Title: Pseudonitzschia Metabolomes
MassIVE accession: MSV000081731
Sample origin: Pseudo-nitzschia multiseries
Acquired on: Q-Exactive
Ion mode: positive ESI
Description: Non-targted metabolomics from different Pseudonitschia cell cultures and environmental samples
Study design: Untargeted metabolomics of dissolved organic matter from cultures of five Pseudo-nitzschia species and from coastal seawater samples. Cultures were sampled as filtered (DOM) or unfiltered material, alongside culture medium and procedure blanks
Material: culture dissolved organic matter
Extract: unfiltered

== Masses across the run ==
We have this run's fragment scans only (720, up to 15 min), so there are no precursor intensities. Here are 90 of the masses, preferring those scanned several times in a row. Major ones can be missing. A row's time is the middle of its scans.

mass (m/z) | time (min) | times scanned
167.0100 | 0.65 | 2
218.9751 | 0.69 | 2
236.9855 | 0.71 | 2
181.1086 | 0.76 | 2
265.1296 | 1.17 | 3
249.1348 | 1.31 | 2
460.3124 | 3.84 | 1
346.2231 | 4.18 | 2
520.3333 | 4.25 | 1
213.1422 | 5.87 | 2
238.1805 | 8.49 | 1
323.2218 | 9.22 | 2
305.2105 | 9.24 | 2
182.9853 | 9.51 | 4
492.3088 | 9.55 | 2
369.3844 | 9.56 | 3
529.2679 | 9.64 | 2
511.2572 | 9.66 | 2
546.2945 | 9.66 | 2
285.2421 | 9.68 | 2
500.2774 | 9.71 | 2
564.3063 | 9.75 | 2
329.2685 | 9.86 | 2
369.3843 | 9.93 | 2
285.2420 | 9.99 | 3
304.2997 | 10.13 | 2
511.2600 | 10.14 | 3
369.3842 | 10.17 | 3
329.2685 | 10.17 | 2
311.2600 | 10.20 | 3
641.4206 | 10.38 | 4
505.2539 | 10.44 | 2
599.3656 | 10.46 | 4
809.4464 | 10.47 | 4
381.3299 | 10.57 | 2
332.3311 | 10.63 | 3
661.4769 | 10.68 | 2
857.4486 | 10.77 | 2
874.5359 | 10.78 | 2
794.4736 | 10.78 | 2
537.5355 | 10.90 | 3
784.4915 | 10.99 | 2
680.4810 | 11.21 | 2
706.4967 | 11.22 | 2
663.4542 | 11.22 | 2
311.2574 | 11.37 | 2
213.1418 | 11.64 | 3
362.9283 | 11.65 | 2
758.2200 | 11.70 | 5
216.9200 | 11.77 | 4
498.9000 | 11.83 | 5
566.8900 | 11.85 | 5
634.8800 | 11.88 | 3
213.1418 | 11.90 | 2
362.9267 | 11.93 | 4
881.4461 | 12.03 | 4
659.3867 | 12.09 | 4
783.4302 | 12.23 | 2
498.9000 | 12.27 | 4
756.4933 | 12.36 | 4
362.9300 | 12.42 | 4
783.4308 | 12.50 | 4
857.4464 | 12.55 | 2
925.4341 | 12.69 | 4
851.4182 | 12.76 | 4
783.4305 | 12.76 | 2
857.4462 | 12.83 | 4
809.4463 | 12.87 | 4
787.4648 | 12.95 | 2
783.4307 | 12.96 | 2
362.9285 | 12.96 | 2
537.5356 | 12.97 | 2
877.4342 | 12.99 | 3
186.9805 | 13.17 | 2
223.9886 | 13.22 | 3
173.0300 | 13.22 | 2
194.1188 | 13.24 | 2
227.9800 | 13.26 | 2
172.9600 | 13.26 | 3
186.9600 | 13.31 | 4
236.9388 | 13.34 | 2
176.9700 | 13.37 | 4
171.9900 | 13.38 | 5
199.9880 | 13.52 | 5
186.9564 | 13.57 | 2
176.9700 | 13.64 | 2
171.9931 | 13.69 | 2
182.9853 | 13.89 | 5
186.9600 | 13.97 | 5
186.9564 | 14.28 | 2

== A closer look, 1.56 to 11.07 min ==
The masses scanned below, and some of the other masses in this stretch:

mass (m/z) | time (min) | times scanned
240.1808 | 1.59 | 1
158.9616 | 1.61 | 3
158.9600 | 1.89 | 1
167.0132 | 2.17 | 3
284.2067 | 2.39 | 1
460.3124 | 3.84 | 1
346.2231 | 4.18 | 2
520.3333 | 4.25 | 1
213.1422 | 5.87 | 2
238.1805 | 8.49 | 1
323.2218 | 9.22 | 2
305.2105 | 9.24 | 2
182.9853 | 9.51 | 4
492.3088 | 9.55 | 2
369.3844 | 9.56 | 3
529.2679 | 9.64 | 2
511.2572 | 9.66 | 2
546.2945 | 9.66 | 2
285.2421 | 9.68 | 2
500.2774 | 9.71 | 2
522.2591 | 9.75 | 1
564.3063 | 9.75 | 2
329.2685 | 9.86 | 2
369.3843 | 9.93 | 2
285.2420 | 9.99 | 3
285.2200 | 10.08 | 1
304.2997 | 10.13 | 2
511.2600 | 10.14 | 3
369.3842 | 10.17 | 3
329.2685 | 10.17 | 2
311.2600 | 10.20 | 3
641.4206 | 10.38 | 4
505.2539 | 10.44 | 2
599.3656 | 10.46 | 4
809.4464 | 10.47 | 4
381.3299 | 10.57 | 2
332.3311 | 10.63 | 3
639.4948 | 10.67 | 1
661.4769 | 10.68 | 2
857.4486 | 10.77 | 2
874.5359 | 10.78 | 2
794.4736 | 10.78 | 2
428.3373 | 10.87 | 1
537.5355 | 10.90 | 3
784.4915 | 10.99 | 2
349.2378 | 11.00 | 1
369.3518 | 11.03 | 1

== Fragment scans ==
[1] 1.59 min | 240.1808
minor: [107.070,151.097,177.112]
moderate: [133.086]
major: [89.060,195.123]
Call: Likely 3,6,9,12-Tetraoxatetradecan-1-ol, CCOCCOCCOCCOCCO (C10H22O5, [M+NH4]+). Confidence 0.73.
Candidates for C10H22O5 [M+NH4]+, with the chance of each: 3,6,9,12-Tetraoxatetradecan-1-ol, CCOCCOCCOCCOCCO (0.73) | none of these (0.27)
Peaks: m/z 195.123 C8H19O5+ (loss of C2H7N) | m/z 177.112 C8H17O4+ | m/z 151.097 C6H15O4+ (loss of C4H11NO) | m/z 107.070 C4H11O3+ | m/z 89.060 C4H9O2+

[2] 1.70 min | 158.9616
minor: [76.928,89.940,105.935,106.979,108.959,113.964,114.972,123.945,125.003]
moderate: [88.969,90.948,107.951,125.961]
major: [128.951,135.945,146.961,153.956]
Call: Likely salt cluster ion. Confidence 0.80.

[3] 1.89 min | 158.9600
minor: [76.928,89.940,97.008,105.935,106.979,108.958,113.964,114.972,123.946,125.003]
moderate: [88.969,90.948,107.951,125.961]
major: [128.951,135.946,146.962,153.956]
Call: Likely inorganic or metal-containing ion. Confidence 0.80.

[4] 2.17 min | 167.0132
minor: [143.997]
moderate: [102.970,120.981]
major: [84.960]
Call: Likely inorganic or metal-containing ion. Confidence 0.80.

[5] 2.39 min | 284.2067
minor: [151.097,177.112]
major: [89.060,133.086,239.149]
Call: Tentatively 3,6,9,12,15-Pentaoxaheptadecan-1-ol, CCOCCOCCOCCOCCOCCO (C12H26O6, [M+NH4]+). Confidence 0.55.
Candidates for C12H26O6 [M+NH4]+, with the chance of each: 3,6,9,12,15-Pentaoxaheptadecan-1-ol, CCOCCOCCOCCOCCOCCO (0.55) | none of these (0.45)
Peaks: m/z 239.149 C10H23O6+ (loss of C2H7N) | m/z 151.097 C6H15O4+ | m/z 133.086 C6H13O3+ | m/z 89.060 C4H9O2+

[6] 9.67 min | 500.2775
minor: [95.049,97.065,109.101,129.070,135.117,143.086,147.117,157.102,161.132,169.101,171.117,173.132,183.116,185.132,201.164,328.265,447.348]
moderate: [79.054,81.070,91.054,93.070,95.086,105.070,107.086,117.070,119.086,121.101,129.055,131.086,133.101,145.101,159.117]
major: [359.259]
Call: lysophosphatidylethanolamine; LPE 20:5; C25H42NO7P; [M+H]+. Double-bond position and branching are not determined.
Peaks: m/z 359.259 C23H35O3+ | m/z 201.164 C15H21+ | m/z 185.132 C14H17+ | m/z 173.132 C13H17+ | m/z 159.117 C12H15+ | m/z 157.102 C12H13+ | m/z 147.117 C11H15+ | m/z 145.101 C11H13+ | m/z 143.086 C11H11+ | m/z 135.117 C10H15+ | m/z 133.101 C10H13+ | m/z 131.086 C10H11+ | m/z 129.070 C10H9+ | m/z 129.055 C6H9O3+ | m/z 121.101 C9H13+ | m/z 119.086 C9H11+ | m/z 117.070 C9H9+ | m/z 109.101 C8H13+ | m/z 107.086 C8H11+ | m/z 105.070 C8H9+ | m/z 97.065 C6H9O+ | m/z 95.086 C7H11+ | m/z 93.070 C7H9+ | m/z 91.054 C7H7+ | m/z 81.070 C6H9+ | m/z 79.054 C6H7+

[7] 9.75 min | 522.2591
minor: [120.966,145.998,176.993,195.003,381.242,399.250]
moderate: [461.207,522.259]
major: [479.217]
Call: Comes out with scan 6, and together they fit one molecule, C25H42NO7P, as [M+H]+ there and [M+Na]+ here. A weak lead: LPE 20:5, C25H42NO7P, [M+Na]+. Confidence 0.68.
Peaks: m/z 522.259 C25H42NNaO7P+ (precursor) | m/z 479.217 C23H37NaO7P+ (loss of C2H5N) | m/z 461.207 C23H35NaO6P+ (loss of C2H7NO) | m/z 195.003 C3H9NaO6P+

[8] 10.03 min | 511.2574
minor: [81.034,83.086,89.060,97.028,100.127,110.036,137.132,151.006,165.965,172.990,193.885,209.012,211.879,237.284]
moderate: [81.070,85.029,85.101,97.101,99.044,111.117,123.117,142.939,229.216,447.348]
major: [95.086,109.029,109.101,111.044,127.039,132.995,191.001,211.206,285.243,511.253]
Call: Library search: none. Candidate ion formulas, none certain: C23H43O10S+ 0.13. Fragments with one fitting formula: 127.039 C6H7O3+, 123.117 C9H15+, 111.117 C8H15+, 111.044 C6H7O2+, 109.101 C8H13+, 109.029 C6H5O2+, 99.044 C5H7O2+, 97.101 C7H13+, 97.028 C5H5O2+, 95.086 C7H11+, 89.060 C4H9O2+, 85.101 C6H13+, 85.029 C4H5O2+, 83.086 C6H11+, 81.070 C6H9+, 81.034 C5H5O+.

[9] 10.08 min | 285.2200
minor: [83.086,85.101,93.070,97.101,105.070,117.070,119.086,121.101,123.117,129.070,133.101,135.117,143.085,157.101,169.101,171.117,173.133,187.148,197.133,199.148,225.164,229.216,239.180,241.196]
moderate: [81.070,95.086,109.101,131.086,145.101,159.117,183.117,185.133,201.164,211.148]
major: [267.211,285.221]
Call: A weak lead: FA 20:5, C20H30O2, [M+H-H2O]+. Confidence 0.68.
Peaks: m/z 285.221 C20H29O+ (precursor) | m/z 267.211 C20H27+ (loss of H2O) | m/z 241.196 C18H25+ (loss of C2H4O) | m/z 239.180 C18H23+ (loss of C2H6O) | m/z 225.164 C17H21+ (loss of C3H8O) | m/z 211.148 C16H19+ (loss of C4H10O) | m/z 201.164 C15H21+ (loss of C5H8O) | m/z 199.148 C15H19+ (loss of C5H10O) | m/z 197.133 C15H17+ (loss of C5H12O) | m/z 187.148 C14H19+ (loss of C6H10O) | m/z 185.133 C14H17+ | m/z 183.117 C14H15+ | m/z 173.133 C13H17+ | m/z 171.117 C13H15+ | m/z 169.101 C13H13+ | m/z 159.117 C12H15+ | m/z 157.101 C12H13+ | m/z 145.101 C11H13+ | m/z 143.085 C11H11+ | m/z 135.117 C10H15+ | m/z 133.101 C10H13+ | m/z 131.086 C10H11+ | m/z 129.070 C10H9+ | m/z 123.117 C9H15+ | m/z 121.101 C9H13+ | m/z 119.086 C9H11+ | m/z 117.070 C9H9+ | m/z 109.101 C8H13+ | m/z 105.070 C8H9+ | m/z 97.101 C7H13+ | m/z 95.086 C7H11+ | m/z 93.070 C7H9+ | m/z 85.101 C6H13+ | m/z 83.086 C6H11+ | m/z 81.070 C6H9+

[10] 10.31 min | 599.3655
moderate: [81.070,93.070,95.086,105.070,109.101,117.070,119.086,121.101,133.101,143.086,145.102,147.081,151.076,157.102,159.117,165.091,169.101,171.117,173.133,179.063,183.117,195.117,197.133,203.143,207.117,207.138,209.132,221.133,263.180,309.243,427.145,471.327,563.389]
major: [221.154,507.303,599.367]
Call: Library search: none. Candidate ion formulas, none certain: C29H51N4O9+ 0.29. Losses from the precursor: HCl to 563.389. Fragments with one fitting formula: 173.133 C13H17+, 171.117 C13H15+, 169.101 C13H13+, 159.117 C12H15+, 157.102 C12H13+, 151.076 C9H11O2+, 145.102 C11H13+, 143.086 C11H11+, 133.101 C10H13+, 121.101 C9H13+, 119.086 C9H11+, 117.070 C9H9+, 109.101 C8H13+, 105.070 C8H9+, 95.086 C7H11+, 93.070 C7H9+, 81.070 C6H9+.

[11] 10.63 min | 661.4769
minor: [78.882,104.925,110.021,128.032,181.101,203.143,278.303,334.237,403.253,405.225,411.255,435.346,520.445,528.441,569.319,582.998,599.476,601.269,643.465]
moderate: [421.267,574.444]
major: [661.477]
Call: [M+Na]+ of C36H66N2O7; a weak lead is CC(C)CCCCCCCC=CCCC(=O)OC(CCCCCCCCCCC(C)C)CC(=O)NCC(=O)NC(CO)C(=O)O or something close to it. Confidence 0.52.
Candidates for C36H66N2O7 [M+Na]+, with the chance of each: CC(C)CCCCCCCC=CCCC(=O)OC(CCCCCCCCCCC(C)C)CC(=O)NCC(=O)NC(CO)C(=O)O (0.32) | CCCCCC=CCCCCCCCC(=O)OC(CCCCCCCC)CCCCCCC(=O)NCC(=O)NC(CO)C(=O)O (0.13) | none of these (0.55)
Peaks: m/z 661.477 C36H66N2NaO7+ (precursor) | m/z 643.465 C36H64N2NaO6+ (loss of H2O) | m/z 599.476 C35H64N2NaO4+ (loss of CH2O3) | m/z 574.444 C33H61NNaO5+ (loss of C3H5NO2) | m/z 435.346 C25H48NaO4+ | m/z 421.267 C21H38N2NaO5+ | m/z 405.225 C21H34NaO6+ | m/z 334.237 C18H33NNaO3+ | m/z 203.143 C14H19O+ | m/z 181.101 C14H13+ | m/z 128.032 C3H7NNaO3+ | m/z 110.021 C3H5NNaO2+

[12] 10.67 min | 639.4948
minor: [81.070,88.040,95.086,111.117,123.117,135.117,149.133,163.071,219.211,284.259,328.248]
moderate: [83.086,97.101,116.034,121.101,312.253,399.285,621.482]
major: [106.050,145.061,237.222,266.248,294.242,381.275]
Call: Appears at about the same time as scan 11, and the two masses fit one molecule, C36H66N2O7, as [M+Na]+ there and [M+H]+ here. That would make the ion C36H67N2O7+.
Peaks: m/z 399.285 C21H39N2O5+ | m/z 381.275 C21H37N2O4+ | m/z 328.248 C18H34NO4+ | m/z 294.242 C18H32NO2+ | m/z 284.259 C17H34NO2+ | m/z 266.248 C17H32NO+ | m/z 237.222 C16H29O+ | m/z 219.211 C16H27+ | m/z 149.133 C11H17+ | m/z 145.061 C5H9N2O3+ | m/z 135.117 C10H15+ | m/z 123.117 C9H15+ | m/z 121.101 C9H13+ | m/z 116.034 C4H6NO3+ | m/z 111.117 C8H15+ | m/z 106.050 C3H8NO3+ | m/z 97.101 C7H13+ | m/z 95.086 C7H11+ | m/z 88.040 C3H6NO2+ | m/z 83.086 C6H11+ | m/z 81.070 C6H9+

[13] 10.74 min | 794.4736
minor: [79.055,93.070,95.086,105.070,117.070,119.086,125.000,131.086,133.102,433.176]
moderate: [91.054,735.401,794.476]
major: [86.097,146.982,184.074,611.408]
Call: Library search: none. No confident formula. Losses from the precursor: C3H9N to 735.401. Fragments with one fitting formula: 105.070 C8H9+, 93.070 C7H9+, 91.054 C7H7+, 86.097 C5H12N+, 79.055 C6H7+. Possible markers: 91.054 (benzyl or tropylium).

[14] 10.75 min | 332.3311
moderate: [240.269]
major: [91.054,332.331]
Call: Benzyl-dimethyl-tetradecylammonium, CCCCCCCCCCCCCC[N+](C)(C)Cc1ccccc1 or a close isomer (C23H42N, [M]+). Confidence 0.94.
Peaks: m/z 332.331 C23H42N+ (precursor) | m/z 240.269 C16H34N+ (loss of C7H8) | m/z 91.054 C7H7+

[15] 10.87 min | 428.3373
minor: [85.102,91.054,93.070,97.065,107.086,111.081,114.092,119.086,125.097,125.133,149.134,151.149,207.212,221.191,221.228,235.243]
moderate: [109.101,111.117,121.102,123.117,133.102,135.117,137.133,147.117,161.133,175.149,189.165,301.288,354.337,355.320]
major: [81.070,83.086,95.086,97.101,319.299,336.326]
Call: The ion is C24H46NO5+. Confidence 0.96.
Peaks: m/z 354.337 C22H44NO2+ (loss of C2H2O3) | m/z 336.326 C22H42NO+ (loss of C2H4O4) | m/z 319.299 C22H39O+ | m/z 301.288 C22H37+ | m/z 207.212 C15H27+ | m/z 189.165 C14H21+ | m/z 175.149 C13H19+ | m/z 161.133 C12H17+ | m/z 151.149 C11H19+ | m/z 149.134 C11H17+ | m/z 147.117 C11H15+ | m/z 137.133 C10H17+ | m/z 135.117 C10H15+ | m/z 133.102 C10H13+ | m/z 125.133 C9H17+ | m/z 125.097 C8H13O+ | m/z 123.117 C9H15+ | m/z 121.102 C9H13+ | m/z 119.086 C9H11+ | m/z 114.092 C6H12NO+ | m/z 111.117 C8H15+ | m/z 111.081 C7H11O+ | m/z 109.101 C8H13+ | m/z 107.086 C8H11+ | m/z 97.101 C7H13+ | m/z 97.065 C6H9O+ | m/z 95.086 C7H11+ | m/z 91.054 C7H7+ | m/z 85.102 C6H13+ | m/z 83.086 C6H11+ | m/z 81.070 C6H9+

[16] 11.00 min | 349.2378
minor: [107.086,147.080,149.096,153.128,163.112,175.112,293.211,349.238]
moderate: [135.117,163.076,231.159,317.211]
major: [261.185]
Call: Likely formula C21H32O4 ([M+H]+, ion C21H33O4+). Confidence 0.88.
Peaks: m/z 349.238 C21H33O4+ (precursor) | m/z 317.211 C20H29O3+ (loss of CH4O) | m/z 261.185 C17H25O2+ (loss of C4H8O2) | m/z 231.159 C12H23O4+ | m/z 175.112 C12H15O+ | m/z 163.076 C10H11O2+ | m/z 153.128 C10H17O+ | m/z 149.096 C10H13O+ | m/z 147.080 C10H11O+ | m/z 135.117 C10H15+ | m/z 107.086 C8H11+

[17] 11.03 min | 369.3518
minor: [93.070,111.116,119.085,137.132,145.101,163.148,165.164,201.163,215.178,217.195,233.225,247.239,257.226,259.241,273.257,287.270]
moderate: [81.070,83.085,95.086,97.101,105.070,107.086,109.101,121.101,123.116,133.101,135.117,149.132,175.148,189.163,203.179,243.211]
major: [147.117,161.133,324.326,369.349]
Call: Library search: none. No confident formula. Fragments with one fitting formula: 165.164 C12H21+, 163.148 C12H19+, 161.133 C12H17+, 149.132 C11H17+, 147.117 C11H15+, 137.132 C10H17+, 135.117 C10H15+, 133.101 C10H13+, 119.085 C9H11+, 109.101 C8H13+, 107.086 C8H11+, 105.070 C8H9+, 97.101 C7H13+, 95.086 C7H11+, 93.070 C7H9+, 83.085 C6H11+, 81.070 C6H9+.

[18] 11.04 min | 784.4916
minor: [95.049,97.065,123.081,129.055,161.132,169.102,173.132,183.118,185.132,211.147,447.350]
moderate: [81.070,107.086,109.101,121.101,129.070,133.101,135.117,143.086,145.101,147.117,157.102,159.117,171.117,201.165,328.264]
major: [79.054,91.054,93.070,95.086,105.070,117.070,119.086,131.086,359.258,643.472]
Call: PE 40:10, C45H70NO8P, [M+H]+; phosphatidylethanolamine by its class-specific fragments.
Peaks: m/z 643.472 C43H63O4+ | m/z 359.258 C23H35O3+ | m/z 328.264 C22H34NO+ | m/z 211.147 C16H19+ | m/z 201.165 C15H21+ | m/z 185.132 C14H17+ | m/z 183.118 C14H15+ | m/z 173.132 C13H17+ | m/z 171.117 C13H15+ | m/z 169.102 C13H13+ | m/z 161.132 C12H17+ | m/z 159.117 C12H15+ | m/z 157.102 C12H13+ | m/z 147.117 C11H15+ | m/z 145.101 C11H13+ | m/z 143.086 C11H11+ | m/z 135.117 C10H15+ | m/z 133.101 C10H13+ | m/z 131.086 C10H11+ | m/z 129.070 C10H9+ | m/z 129.055 C6H9O3+ | m/z 123.081 C8H11O+ | m/z 121.101 C9H13+ | m/z 119.086 C9H11+ | m/z 117.070 C9H9+ | m/z 109.101 C8H13+ | m/z 107.086 C8H11+ | m/z 105.070 C8H9+ | m/z 97.065 C6H9O+ | m/z 95.086 C7H11+ | m/z 95.049 C6H7O+ | m/z 93.070 C7H9+ | m/z 91.054 C7H7+ | m/z 81.070 C6H9+ | m/z 79.054 C6H7+

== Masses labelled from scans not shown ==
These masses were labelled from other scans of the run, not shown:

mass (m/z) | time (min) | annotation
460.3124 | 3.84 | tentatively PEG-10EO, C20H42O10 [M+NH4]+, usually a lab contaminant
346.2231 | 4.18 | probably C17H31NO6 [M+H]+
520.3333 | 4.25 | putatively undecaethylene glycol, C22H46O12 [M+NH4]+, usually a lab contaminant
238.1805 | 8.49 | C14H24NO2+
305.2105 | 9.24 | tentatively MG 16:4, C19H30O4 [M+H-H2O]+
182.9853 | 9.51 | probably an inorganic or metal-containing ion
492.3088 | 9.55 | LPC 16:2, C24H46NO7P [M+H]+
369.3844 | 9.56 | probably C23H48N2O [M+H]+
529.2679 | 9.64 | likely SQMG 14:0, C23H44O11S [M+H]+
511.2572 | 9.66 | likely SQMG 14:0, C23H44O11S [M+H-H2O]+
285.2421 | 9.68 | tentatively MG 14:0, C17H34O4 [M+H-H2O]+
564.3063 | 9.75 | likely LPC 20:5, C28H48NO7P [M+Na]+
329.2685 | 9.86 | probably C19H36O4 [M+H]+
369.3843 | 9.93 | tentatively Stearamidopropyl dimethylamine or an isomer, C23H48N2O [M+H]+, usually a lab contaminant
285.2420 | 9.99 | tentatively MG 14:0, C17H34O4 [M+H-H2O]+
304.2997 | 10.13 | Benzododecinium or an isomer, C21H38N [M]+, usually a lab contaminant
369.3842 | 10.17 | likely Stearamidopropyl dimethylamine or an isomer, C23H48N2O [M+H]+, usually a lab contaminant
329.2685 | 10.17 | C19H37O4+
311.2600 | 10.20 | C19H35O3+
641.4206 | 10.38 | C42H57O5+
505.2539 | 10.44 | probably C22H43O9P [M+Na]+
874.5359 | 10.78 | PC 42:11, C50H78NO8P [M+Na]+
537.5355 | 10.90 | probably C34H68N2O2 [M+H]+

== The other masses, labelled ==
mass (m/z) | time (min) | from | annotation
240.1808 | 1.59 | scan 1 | likely 3,6,9,12-Tetraoxatetradecan-1-ol, C10H22O5 [M+NH4]+, usually a lab contaminant
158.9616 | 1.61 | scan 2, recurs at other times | probably a salt cluster ion (perhaps background, or a peak's tail)
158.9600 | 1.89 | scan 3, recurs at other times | probably an inorganic or metal-containing ion (perhaps background, or a peak's tail)
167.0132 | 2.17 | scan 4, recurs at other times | probably an inorganic or metal-containing ion (perhaps background, or a peak's tail)
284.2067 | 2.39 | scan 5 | tentatively 3,6,9,12,15-Pentaoxaheptadecan-1-ol, C12H26O6 [M+NH4]+, usually a lab contaminant
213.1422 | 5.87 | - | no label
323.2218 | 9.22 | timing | probably [M+H]+ of the molecule that gives 305.2105 (tentatively MG 16:4)
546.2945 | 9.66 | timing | probably [M+NH4]+ of the molecule that gives 529.2679 (likely SQMG 14:0)
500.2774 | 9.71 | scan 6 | LPE 20:5, C25H42NO7P [M+H]+
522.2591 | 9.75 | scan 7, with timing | probably [M+Na]+ of the molecule that gives 500.2774 (LPE 20:5)
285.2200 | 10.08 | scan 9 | tentatively FA 20:5, C20H30O2 [M+H-H2O]+
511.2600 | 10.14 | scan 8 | no label
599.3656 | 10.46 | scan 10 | no label
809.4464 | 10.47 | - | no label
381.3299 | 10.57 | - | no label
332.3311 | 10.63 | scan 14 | Benzyl-dimethyl-tetradecylammonium or an isomer, C23H42N [M]+, usually a lab contaminant
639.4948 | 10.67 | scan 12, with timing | probably [M+H]+ of the molecule that gives 661.4769 (C36H66N2O7)
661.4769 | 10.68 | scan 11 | tentatively CC(C)CCCCCCCC=CCCC(=O)OC(CCCCCCCCCCC(C)C)CC(=O)NCC(=O)NC(CO)C(=O)O or an isomer, C36H66N2O7 [M+Na]+
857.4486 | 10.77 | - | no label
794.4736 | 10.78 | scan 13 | no label
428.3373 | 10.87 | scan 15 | C24H46NO5+
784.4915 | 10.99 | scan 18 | PE 40:10, C45H70NO8P [M+H]+
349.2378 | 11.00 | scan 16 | probably C21H32O4 [M+H]+
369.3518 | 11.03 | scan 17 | no label

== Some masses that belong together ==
- At 9.24 min, 2 masses probably come from one molecule, tentatively MG 16:4 (C19H30O4): 305.2105 [M+H-H2O]+ and 323.2218 [M+H]+.
- At 9.64 min, 2 masses probably come from one molecule, likely SQMG 14:0 (C23H44O11S): 529.2679 [M+H]+ and 546.2945 [M+NH4]+.
- At 9.71 min, 2 masses probably come from one molecule, LPE 20:5 (C25H42NO7P): 500.2774 [M+H]+ and 522.2591 [M+Na]+.
- At 10.68 min, 2 masses probably come from one molecule, tentatively CC(C)CCCCCCCC=CCCC(=O)OC(CCCCCCCCCCC(C)C)CC(=O)NCC(=O)NC(CO)C(=O)O or an isomer (C36H66N2O7): 661.4769 [M+Na]+ and 639.4948 [M+H]+.